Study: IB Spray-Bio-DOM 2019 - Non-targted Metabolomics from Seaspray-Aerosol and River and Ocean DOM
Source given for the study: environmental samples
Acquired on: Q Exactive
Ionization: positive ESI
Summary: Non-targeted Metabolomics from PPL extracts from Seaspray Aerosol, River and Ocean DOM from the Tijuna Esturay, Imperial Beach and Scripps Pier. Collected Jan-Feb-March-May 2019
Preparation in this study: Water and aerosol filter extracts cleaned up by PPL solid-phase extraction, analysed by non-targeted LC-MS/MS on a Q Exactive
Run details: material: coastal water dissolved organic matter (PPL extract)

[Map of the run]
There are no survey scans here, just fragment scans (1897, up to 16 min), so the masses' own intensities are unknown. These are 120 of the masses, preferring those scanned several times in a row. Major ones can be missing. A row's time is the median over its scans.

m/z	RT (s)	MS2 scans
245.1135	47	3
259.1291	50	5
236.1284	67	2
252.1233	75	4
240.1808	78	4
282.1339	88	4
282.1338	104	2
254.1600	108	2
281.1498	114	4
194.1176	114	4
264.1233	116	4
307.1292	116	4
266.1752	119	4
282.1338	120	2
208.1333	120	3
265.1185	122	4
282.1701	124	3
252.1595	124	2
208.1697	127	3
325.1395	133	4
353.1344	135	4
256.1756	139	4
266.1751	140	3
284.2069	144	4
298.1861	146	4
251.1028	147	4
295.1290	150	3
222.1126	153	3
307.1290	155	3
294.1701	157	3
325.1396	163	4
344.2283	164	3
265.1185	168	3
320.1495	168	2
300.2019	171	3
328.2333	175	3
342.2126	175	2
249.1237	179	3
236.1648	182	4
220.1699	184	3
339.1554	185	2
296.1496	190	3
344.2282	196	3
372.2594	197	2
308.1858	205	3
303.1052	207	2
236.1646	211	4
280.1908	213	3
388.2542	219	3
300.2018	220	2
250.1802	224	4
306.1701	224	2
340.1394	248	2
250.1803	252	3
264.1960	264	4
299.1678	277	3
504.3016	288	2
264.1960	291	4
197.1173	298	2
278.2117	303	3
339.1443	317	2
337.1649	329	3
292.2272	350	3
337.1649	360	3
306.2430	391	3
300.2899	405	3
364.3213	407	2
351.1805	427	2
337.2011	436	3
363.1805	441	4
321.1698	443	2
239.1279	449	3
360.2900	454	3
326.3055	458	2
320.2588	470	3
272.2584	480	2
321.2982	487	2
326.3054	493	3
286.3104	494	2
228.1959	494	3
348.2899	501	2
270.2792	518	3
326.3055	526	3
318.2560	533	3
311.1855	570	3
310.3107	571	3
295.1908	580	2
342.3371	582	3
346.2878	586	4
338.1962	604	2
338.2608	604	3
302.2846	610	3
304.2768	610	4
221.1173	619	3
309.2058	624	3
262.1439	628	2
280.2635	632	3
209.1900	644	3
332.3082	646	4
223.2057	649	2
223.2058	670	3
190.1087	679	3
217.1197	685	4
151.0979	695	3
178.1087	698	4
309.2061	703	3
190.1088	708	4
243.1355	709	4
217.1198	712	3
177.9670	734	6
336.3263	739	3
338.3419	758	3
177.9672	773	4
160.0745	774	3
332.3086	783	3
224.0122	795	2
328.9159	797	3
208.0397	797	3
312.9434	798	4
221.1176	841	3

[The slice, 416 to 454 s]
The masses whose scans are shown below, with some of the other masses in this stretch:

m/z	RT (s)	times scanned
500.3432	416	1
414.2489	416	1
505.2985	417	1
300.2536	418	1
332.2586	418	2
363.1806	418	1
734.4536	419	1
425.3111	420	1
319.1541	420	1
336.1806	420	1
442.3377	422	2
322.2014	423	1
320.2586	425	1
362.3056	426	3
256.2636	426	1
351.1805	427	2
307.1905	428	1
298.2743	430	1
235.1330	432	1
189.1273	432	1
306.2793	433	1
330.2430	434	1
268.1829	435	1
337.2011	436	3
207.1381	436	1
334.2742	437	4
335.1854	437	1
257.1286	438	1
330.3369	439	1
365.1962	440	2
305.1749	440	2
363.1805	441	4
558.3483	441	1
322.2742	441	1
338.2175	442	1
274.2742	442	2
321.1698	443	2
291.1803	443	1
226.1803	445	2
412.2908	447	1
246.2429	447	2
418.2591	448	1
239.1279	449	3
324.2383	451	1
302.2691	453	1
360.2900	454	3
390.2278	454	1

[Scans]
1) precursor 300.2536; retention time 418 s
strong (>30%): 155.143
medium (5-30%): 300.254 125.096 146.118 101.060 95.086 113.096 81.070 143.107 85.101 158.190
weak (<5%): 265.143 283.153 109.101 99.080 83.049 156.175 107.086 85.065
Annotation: The ion is C17H34NO3+.
Assigned peaks: 300.254: precursor | 158.190: C10H24N+ (loss of C7H10O3) | 155.143: C10H19O+ (loss of C7H15NO2) | 146.118: C7H16NO2+ (loss of C10H18O) | 143.107: C8H15O2+ (loss of C9H19NO) | 125.096: C8H13O+ (loss of C9H21NO2) | 113.096: C7H13O+ (loss of C10H21NO2) | 101.060: C5H9O2+ (loss of C12H25NO) | 95.086: C7H11+ | 85.101: C6H13+ | 81.070: C6H9+

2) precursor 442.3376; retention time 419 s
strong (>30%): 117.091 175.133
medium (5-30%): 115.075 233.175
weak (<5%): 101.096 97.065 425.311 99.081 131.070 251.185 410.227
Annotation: Tentatively PPG (7), CC(O)COC(C)COC(C)COC(C)COC(C)COC(C)COC(C)CO (C21H44O8, [M+NH4]+). Class: Organooxygen compounds.
Ranked candidates for C21H44O8 [M+NH4]+: PPG (7), CC(O)COC(C)COC(C)COC(C)COC(C)COC(C)COC(C)CO (67%) | CC(O)COCC(C)OCC(C)OCC(C)OCC(C)OCC(C)OCC(C)O (4%) | something else (29%)
Assigned peaks: 425.311: C21H45O8+ (loss of NH3) | 233.175: C12H25O4+ | 175.133: C9H19O3+ | 117.091: C6H13O2+ | 115.075: C6H11O2+ | 101.096: C6H13O+ | 97.065: C6H9O+

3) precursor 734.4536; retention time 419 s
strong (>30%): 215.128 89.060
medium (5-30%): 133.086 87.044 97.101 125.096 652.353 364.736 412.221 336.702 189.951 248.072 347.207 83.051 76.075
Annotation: C33H68NO16+; most likely C33H64O16 as [M+NH4]+. No structure assigned. A better scan would help confirm this.
Assigned peaks: 347.207: C17H31O7+ | 215.128: C11H19O4+ | 133.086: C6H13O3+ | 125.096: C8H13O+ | 97.101: C7H13+ | 89.060: C4H9O2+ | 87.044: C4H7O2+

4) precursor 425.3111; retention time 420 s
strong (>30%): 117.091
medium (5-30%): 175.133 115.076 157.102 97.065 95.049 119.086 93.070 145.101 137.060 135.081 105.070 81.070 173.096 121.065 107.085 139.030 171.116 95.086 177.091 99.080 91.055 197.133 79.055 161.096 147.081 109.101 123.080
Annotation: Elutes with scan 2, and together they fit one molecule, C21H44O8, as [M+NH4]+ there and [M+H]+ here. Likely PPG (7), CC(O)COC(C)COC(C)COC(C)COC(C)COC(C)COC(C)CO or a close isomer (C21H44O8, [M+H]+). Class: Organooxygen compounds.
Ranked candidates for C21H44O8 [M+H]+: PPG (7), CC(O)COC(C)COC(C)COC(C)COC(C)COC(C)COC(C)CO (29%) | CC(O)COCC(C)OCC(C)OCC(C)OCC(C)OCC(C)OCC(C)O (5%) | OCCCOCCCOCCCOCCCOCCCOCCCOCCCO (4%) | something else (62%)
Assigned peaks: 197.133: C15H17+ | 177.091: C11H13O2+ | 175.133: C9H19O3+ | 173.096: C12H13O+ | 171.116: C13H15+ | 161.096: C11H13O+ | 157.102: C12H13+ | 147.081: C10H11O+ | 145.101: C11H13+ | 137.060: C8H9O2+ | 135.081: C9H11O+ | 123.080: C8H11O+ | 121.065: C8H9O+ | 119.086: C9H11+ | 117.091: C6H13O2+ | 115.076: C6H11O2+ | 109.101: C8H13+ | 107.085: C8H11+ | 105.070: C8H9+ | 99.080: C6H11O+ | 97.065: C6H9O+ | 95.086: C7H11+ | 95.049: C6H7O+ | 93.070: C7H9+ | 91.055: C7H7+ | 81.070: C6H9+ | 79.055: C6H7+

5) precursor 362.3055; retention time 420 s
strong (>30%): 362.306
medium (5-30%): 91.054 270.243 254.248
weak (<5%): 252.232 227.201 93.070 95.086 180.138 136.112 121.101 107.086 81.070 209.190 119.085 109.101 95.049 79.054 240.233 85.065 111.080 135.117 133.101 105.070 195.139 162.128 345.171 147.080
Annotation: The ion is C23H40NO2+. Class: Benzene and substituted derivatives.
Assigned peaks: 362.306: precursor | 270.243: C16H32NO2+ (loss of C7H8) | 254.248: C16H32NO+ (loss of C7H8O) | 252.232: C16H30NO+ (loss of C7H10O) | 227.201: C14H27O2+ (loss of C9H13N) | 180.138: C11H18NO+ (loss of C12H22O) | 136.112: C9H14N+ | 121.101: C9H13+ | 107.086: C8H11+ | 95.086: C7H11+ | 93.070: C7H9+ | 91.054: C7H7+ | 81.070: C6H9+

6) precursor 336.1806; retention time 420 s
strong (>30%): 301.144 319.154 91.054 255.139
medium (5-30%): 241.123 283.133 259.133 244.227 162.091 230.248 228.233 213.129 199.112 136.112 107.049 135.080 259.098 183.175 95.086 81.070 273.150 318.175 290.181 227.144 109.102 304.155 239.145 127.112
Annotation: C18H26NO5+; most likely C18H22O5 as [M+NH4]+. No structure assigned.
Assigned peaks: 319.154: C18H23O5+ (loss of NH3) | 304.155: C17H22NO4+ (loss of CH4O) | 301.144: C18H21O4+ (loss of H2O + NH3) | 283.133: C18H19O3+ (loss of 2 H2O + NH3) | 259.133: C16H19O3+ (loss of C2H7NO2) | 255.139: C17H19O2+ | 241.123: C16H17O2+ | 227.144: C16H19O+ (loss of C2H7NO4) | 199.112: C14H15O+ (loss of C4H11NO4) | 183.175: C12H23O+ (loss of C6H3NO4) | 162.091: C10H12NO+ (loss of C8H14O4) | 135.080: C9H11O+ | 127.112: C8H15O+ | 109.102: C8H13+ | 107.049: C7H7O+ | 95.086: C7H11+ | 91.054: C7H7+ | 81.070: C6H9+

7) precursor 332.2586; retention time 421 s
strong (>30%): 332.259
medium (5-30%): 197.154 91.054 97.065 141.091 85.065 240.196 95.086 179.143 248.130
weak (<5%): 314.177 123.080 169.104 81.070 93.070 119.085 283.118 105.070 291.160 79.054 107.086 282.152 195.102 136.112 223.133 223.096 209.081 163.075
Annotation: The ion is C21H34NO2+.
Assigned peaks: 332.259: precursor | 240.196: C14H26NO2+ (loss of C7H8) | 197.154: C12H21O2+ (loss of C9H13N) | 179.143: C12H19O+ (loss of C9H15NO) | 163.075: C10H11O2+ (loss of C11H23N) | 141.091: C8H13O2+ (loss of C13H21N) | 136.112: C9H14N+ (loss of C12H20O2) | 123.080: C8H11O+ | 119.085: C9H11+ | 107.086: C8H11+ | 105.070: C8H9+ | 97.065: C6H9O+ | 95.086: C7H11+ | 93.070: C7H9+ | 91.054: C7H7+ | 85.065: C5H9O+ | 81.070: C6H9+ | 79.054: C6H7+

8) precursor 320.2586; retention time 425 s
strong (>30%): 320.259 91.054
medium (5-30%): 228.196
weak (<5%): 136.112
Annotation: C20H34NO2+; most likely C20H33NO2 as [M+H]+. No structure assigned.
Assigned peaks: 320.259: precursor | 228.196: C13H26NO2+ (loss of C7H8) | 91.054: C7H7+

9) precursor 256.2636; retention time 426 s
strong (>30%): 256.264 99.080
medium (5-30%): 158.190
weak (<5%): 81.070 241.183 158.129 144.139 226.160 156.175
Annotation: C16H34NO+; most likely C16H34NO as [M]+. No structure assigned.
Ranked candidates for C16H34NO [M]+: CCCCCCCC[N+](C)(C)CCCCC(C)=O (in silico) (21%) | something else (79%)
Assigned peaks: 256.264: precursor | 158.190: C10H24N+ (loss of C6H10O) | 99.080: C6H11O+ (loss of C10H23N) | 81.070: C6H9+

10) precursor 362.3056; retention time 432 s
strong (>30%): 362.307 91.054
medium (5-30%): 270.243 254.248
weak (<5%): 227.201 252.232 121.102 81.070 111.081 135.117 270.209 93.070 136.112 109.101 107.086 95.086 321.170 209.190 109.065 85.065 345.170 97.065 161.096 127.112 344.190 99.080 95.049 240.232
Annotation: C23H40NO2+; most likely C23H40NO2 as [M]+. No structure assigned. Class: Benzene and substituted derivatives.
Assigned peaks: 362.307: precursor | 270.243: C16H32NO2+ (loss of C7H8) | 254.248: C16H32NO+ (loss of C7H8O) | 252.232: C16H30NO+ (loss of C7H10O) | 227.201: C14H27O2+ (loss of C9H13N) | 209.190: C14H25O+ (loss of C9H15NO) | 136.112: C9H14N+ | 135.117: C10H15+ | 121.102: C9H13+ | 111.081: C7H11O+ | 109.101: C8H13+ | 109.065: C7H9O+ | 107.086: C8H11+ | 95.086: C7H11+ | 93.070: C7H9+ | 91.054: C7H7+ | 81.070: C6H9+

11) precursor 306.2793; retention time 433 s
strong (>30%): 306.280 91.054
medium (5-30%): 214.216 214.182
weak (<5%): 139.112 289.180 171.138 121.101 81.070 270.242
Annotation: The ion is C20H36NO+. Class: Benzene and substituted derivatives.
Ranked candidates for C20H36NO [M]+: C[N+](C)(CCCCCCCCCCCO)Cc1ccccc1 (in silico) (10%) | something else (90%)
Assigned peaks: 306.280: precursor | 214.216: C13H28NO+ (loss of C7H8) | 139.112: C9H15O+ (loss of C11H21N) | 91.054: C7H7+

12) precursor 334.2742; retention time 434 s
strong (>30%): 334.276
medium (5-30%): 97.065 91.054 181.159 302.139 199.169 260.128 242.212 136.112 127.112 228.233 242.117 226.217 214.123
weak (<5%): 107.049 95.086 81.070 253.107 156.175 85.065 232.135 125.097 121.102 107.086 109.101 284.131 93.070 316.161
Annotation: C21H36NO2+; most likely C21H36NO2 as [M]+. No structure assigned.
Assigned peaks: 334.276: precursor | 242.212: C14H28NO2+ (loss of C7H8) | 228.233: C14H30NO+ (loss of C7H6O) | 226.217: C14H28NO+ (loss of C7H8O) | 199.169: C12H23O2+ (loss of C9H13N) | 181.159: C12H21O+ (loss of C9H15NO) | 156.175: C10H22N+ (loss of C11H14O2) | 136.112: C9H14N+ (loss of C12H22O2) | 127.112: C8H15O+ | 125.097: C8H13O+ | 121.102: C9H13+ | 109.101: C8H13+ | 107.086: C8H11+ | 107.049: C7H7O+ | 97.065: C6H9O+ | 95.086: C7H11+ | 93.070: C7H9+ | 91.054: C7H7+ | 85.065: C5H9O+ | 81.070: C6H9+

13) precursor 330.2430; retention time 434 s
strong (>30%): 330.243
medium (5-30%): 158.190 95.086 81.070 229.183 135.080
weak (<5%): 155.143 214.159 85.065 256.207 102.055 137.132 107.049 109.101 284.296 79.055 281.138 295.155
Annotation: The ion is C21H32NO2+.
Assigned peaks: 330.243: precursor | 256.207: C18H26N+ (loss of C3H6O2) | 229.183: C16H23N+• | 214.159: C15H20N+ (loss of C6H12O2) | 158.190: C10H24N+ (loss of C11H8O2) | 155.143: C10H19O+ (loss of C11H13NO) | 137.132: C10H17+ (loss of C11H15NO2) | 135.080: C9H11O+ (loss of C12H21NO) | 109.101: C8H13+ | 107.049: C7H7O+ | 102.055: C4H8NO2+ | 95.086: C7H11+ | 85.065: C5H9O+ | 81.070: C6H9+ | 79.055: C6H7+

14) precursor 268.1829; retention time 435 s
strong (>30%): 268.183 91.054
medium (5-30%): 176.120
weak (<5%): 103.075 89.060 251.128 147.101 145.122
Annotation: C16H27ClN+; most likely C16H27ClN as [M]+. No structure assigned. Class: Benzene and substituted derivatives.
Ranked candidates: C[N+](C)(CCCCCCCCl)Cc1ccccc1 as [M]+ (in silico) (15%) | N-benzyl-N-(2-chloroethyl)heptan-1-amine, CCCCCCCN(CCCl)Cc1ccccc1 as [M+H]+ (8%) | something else (77%)
Assigned peaks: 268.183: precursor | 176.120: C9H19ClN+ (loss of C7H8) | 91.054: C7H7+ (loss of C9H20ClN)

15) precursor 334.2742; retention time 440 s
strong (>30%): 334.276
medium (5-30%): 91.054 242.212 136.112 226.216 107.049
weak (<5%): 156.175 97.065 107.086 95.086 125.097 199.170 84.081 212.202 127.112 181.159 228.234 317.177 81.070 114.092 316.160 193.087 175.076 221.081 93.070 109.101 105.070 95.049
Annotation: Formula candidates: C21H36NO2+, score 0.87. If right, neutral C21H35NO2, [M+H]+. If C21H36NO2+: peaks explained: 242.212 C14H28NO2+, 226.216 C14H28NO+, 199.170 C12H23O2+, 181.159 C12H21O+, 175.076 C11H11O2+, 156.175 C10H22N+, 136.112 C9H14N+, 127.112 C8H15O+, 125.097 C8H13O+, 114.092 C6H12NO+, 109.101 C8H13+, 107.086 C8H11+, 107.049 C7H7O+, 105.070 C8H9+, 97.065 C6H9O+, 95.086 C7H11+, 95.049 C6H7O+, 93.070 C7H9+, 91.054 C7H7+, 84.081 C5H10N+, 81.070 C6H9+. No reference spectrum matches.

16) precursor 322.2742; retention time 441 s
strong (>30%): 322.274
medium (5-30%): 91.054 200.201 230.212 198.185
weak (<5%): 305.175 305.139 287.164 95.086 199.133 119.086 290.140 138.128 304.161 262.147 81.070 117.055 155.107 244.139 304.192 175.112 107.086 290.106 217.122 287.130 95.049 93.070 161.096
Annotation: The ion is C20H36NO2+.
Assigned peaks: 322.274: precursor | 230.212: C13H28NO2+ (loss of C7H8) | 200.201: C12H26NO+ (loss of C8H10O) | 198.185: C12H24NO+ (loss of C8H12O) | 175.112: C12H15O+ | 161.096: C11H13O+ | 155.107: C9H15O2+ (loss of C11H21N) | 138.128: C9H16N+ (loss of C11H20O2) | 119.086: C9H11+ | 107.086: C8H11+ | 95.086: C7H11+ | 95.049: C6H7O+ | 93.070: C7H9+ | 91.054: C7H7+ | 81.070: C6H9+

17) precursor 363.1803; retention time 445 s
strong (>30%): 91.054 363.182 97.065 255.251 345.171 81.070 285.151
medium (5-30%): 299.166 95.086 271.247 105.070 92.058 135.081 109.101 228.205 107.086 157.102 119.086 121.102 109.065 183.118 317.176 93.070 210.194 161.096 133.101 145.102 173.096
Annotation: C20H27O6+; most likely C20H26O6 as [M+H]+. No structure assigned.
Assigned peaks: 363.182: precursor | 345.171: C20H25O5+ (loss of H2O) | 183.118: C14H15+ (loss of C6H12O6) | 173.096: C12H13O+ (loss of C8H14O5) | 161.096: C11H13O+ | 157.102: C12H13+ | 145.102: C11H13+ | 135.081: C9H11O+ | 133.101: C10H13+ | 121.102: C9H13+ | 119.086: C9H11+ | 109.101: C8H13+ | 109.065: C7H9O+ | 107.086: C8H11+ | 105.070: C8H9+ | 97.065: C6H9O+ | 95.086: C7H11+ | 93.070: C7H9+ | 91.054: C7H7+ | 81.070: C6H9+

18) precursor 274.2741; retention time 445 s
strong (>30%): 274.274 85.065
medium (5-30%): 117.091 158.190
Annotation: The ion is C16H36NO2+.
Assigned peaks: 274.274: precursor | 158.190: C10H24N+ (loss of C6H12O2) | 117.091: C6H13O2+ (loss of C10H23N) | 85.065: C5H9O+

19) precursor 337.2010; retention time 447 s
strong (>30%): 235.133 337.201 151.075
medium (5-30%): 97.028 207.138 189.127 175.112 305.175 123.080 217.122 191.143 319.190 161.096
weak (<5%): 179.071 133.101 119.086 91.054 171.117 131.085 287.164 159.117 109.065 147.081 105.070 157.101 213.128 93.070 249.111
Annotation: C19H29O5+; most likely C19H28O5 as [M+H]+. No structure assigned.
Assigned peaks: 337.201: precursor | 319.190: C19H27O4+ (loss of H2O) | 305.175: C18H25O4+ (loss of CH4O) | 235.133: C14H19O3+ (loss of C5H10O2) | 217.122: C14H17O2+ (loss of C5H12O3) | 207.138: C13H19O2+ (loss of C6H10O3) | 191.143: C13H19O+ (loss of C6H10O4) | 189.127: C13H17O+ (loss of C6H12O4) | 179.071: C10H11O3+ (loss of C9H18O2) | 175.112: C12H15O+ (loss of C7H14O4) | 161.096: C11H13O+ (loss of C8H16O4) | 151.075: C9H11O2+ (loss of C10H18O3) | 133.101: C10H13+ | 123.080: C8H11O+ | 119.086: C9H11+ | 97.028: C5H5O2+

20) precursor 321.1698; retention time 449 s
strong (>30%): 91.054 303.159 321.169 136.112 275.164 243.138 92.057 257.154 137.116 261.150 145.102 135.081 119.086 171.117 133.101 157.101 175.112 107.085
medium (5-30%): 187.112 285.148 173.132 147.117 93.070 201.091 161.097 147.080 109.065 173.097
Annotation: C18H25O5+; most likely C18H24O5 as [M+H]+. No structure assigned.
Assigned peaks: 321.169: precursor | 303.159: C18H23O4+ (loss of H2O) | 285.148: C18H21O3+ (loss of 2 H2O) | 275.164: C17H23O3+ (loss of CH2O2) | 257.154: C17H21O2+ (loss of CH2O2 + H2O) | 243.138: C16H19O2+ (loss of C2H6O3) | 201.091: C13H13O2+ (loss of C5H12O3) | 187.112: C13H15O+ (loss of C5H10O4) | 175.112: C12H15O+ (loss of C6H10O4) | 173.132: C13H17+ (loss of C5H8O5) | 173.097: C12H13O+ (loss of C6H12O4) | 171.117: C13H15+ (loss of C5H10O5) | 161.097: C11H13O+ (loss of C7H12O4) | 157.101: C12H13+ (loss of C6H12O5) | 147.117: C11H15+ (loss of C7H10O5) | 147.080: C10H11O+ (loss of C8H14O4) | 145.102: C11H13+ (loss of C7H12O5) | 135.081: C9H11O+ (loss of C9H14O4) | 133.101: C10H13+ (loss of C8H12O5) | 119.086: C9H11+ | 109.065: C7H9O+ | 107.085: C8H11+ | 93.070: C7H9+ | 91.054: C7H7+

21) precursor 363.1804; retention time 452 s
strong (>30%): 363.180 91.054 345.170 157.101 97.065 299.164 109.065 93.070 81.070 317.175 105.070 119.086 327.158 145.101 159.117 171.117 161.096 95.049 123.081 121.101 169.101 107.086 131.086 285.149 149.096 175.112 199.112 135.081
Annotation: C20H27O6+; most likely C20H26O6 as [M+H]+. No structure assigned.
Assigned peaks: 363.180: precursor | 345.170: C20H25O5+ (loss of H2O) | 317.175: C19H25O4+ (loss of CH2O2) | 299.164: C19H23O3+ (loss of CH2O2 + H2O) | 285.149: C18H21O3+ (loss of C2H6O3) | 199.112: C14H15O+ (loss of C6H12O5) | 175.112: C12H15O+ (loss of C8H12O5) | 171.117: C13H15+ (loss of C7H12O6) | 169.101: C13H13+ (loss of C7H14O6) | 161.096: C11H13O+ | 159.117: C12H15+ | 157.101: C12H13+ | 149.096: C10H13O+ | 145.101: C11H13+ | 135.081: C9H11O+ | 131.086: C10H11+ | 123.081: C8H11O+ | 121.101: C9H13+ | 119.086: C9H11+ | 109.065: C7H9O+ | 107.086: C8H11+ | 105.070: C8H9+ | 97.065: C6H9O+ | 95.049: C6H7O+ | 93.070: C7H9+ | 91.054: C7H7+ | 81.070: C6H9+

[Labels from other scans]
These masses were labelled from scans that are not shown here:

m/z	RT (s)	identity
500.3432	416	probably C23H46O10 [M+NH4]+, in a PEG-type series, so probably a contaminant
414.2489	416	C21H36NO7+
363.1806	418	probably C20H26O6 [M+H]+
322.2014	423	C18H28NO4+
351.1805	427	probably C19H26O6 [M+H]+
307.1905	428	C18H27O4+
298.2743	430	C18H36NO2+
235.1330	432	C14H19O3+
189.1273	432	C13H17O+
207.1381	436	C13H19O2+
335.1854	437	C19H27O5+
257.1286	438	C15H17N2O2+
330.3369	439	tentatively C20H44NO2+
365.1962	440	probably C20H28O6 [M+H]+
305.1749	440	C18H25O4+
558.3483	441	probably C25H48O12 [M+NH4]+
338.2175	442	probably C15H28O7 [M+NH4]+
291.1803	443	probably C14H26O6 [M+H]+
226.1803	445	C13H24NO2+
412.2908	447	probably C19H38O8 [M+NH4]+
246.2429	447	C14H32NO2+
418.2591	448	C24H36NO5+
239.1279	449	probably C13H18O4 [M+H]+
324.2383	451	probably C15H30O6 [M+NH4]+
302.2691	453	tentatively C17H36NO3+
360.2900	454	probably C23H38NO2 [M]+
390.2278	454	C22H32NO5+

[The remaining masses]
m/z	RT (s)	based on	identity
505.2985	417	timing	probably [M+Na]+ of the molecule that gives 500.3432 (C23H46O10), in a PEG-type series, so probably a contaminant
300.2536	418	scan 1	C17H34NO3+
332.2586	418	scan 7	C21H34NO2+
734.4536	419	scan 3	probably C33H64O16 [M+NH4]+, in a PEG-type series, so probably a contaminant
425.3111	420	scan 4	likely PPG (7) or an isomer, C21H44O8 [M+H]+, usually a lab contaminant
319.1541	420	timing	probably [M+H]+ of the molecule that gives 336.1806 (C18H22O5)
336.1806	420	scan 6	probably C18H22O5 [M+NH4]+
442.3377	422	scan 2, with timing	probably [M+NH4]+ of the molecule that gives 425.3111 (likely PPG (7) or an isomer), usually a lab contaminant
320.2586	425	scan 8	probably C20H33NO2 [M+H]+
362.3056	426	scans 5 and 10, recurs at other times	probably C23H40NO2 [M]+ (perhaps background, or a peak's tail)
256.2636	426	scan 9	probably C16H34NO [M]+
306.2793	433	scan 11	C20H36NO+
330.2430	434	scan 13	C21H32NO2+
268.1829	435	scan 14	probably C16H27ClN [M]+
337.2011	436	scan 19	probably C19H28O5 [M+H]+
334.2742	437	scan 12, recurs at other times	probably C21H36NO2 [M]+ (perhaps background, or a peak's tail)
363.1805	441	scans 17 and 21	probably C20H26O6 [M+H]+
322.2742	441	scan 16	C20H36NO2+
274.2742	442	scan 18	C16H36NO2+
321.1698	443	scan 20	probably C18H24O5 [M+H]+

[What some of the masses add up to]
- At 416 s, 2 masses probably come from one molecule, C23H46O10, in a PEG-type series, so probably a contaminant: 500.3432 [M+NH4]+ and 505.2985 [M+Na]+.
- At 420 s, 2 masses probably come from one molecule, likely PPG (7) or an isomer (C21H44O8), usually a lab contaminant: 425.3111 [M+H]+ and 442.3377 [M+NH4]+.
- At 420 s, 2 masses probably come from one molecule, C18H22O5: 336.1806 [M+NH4]+ and 319.1541 [M+H]+.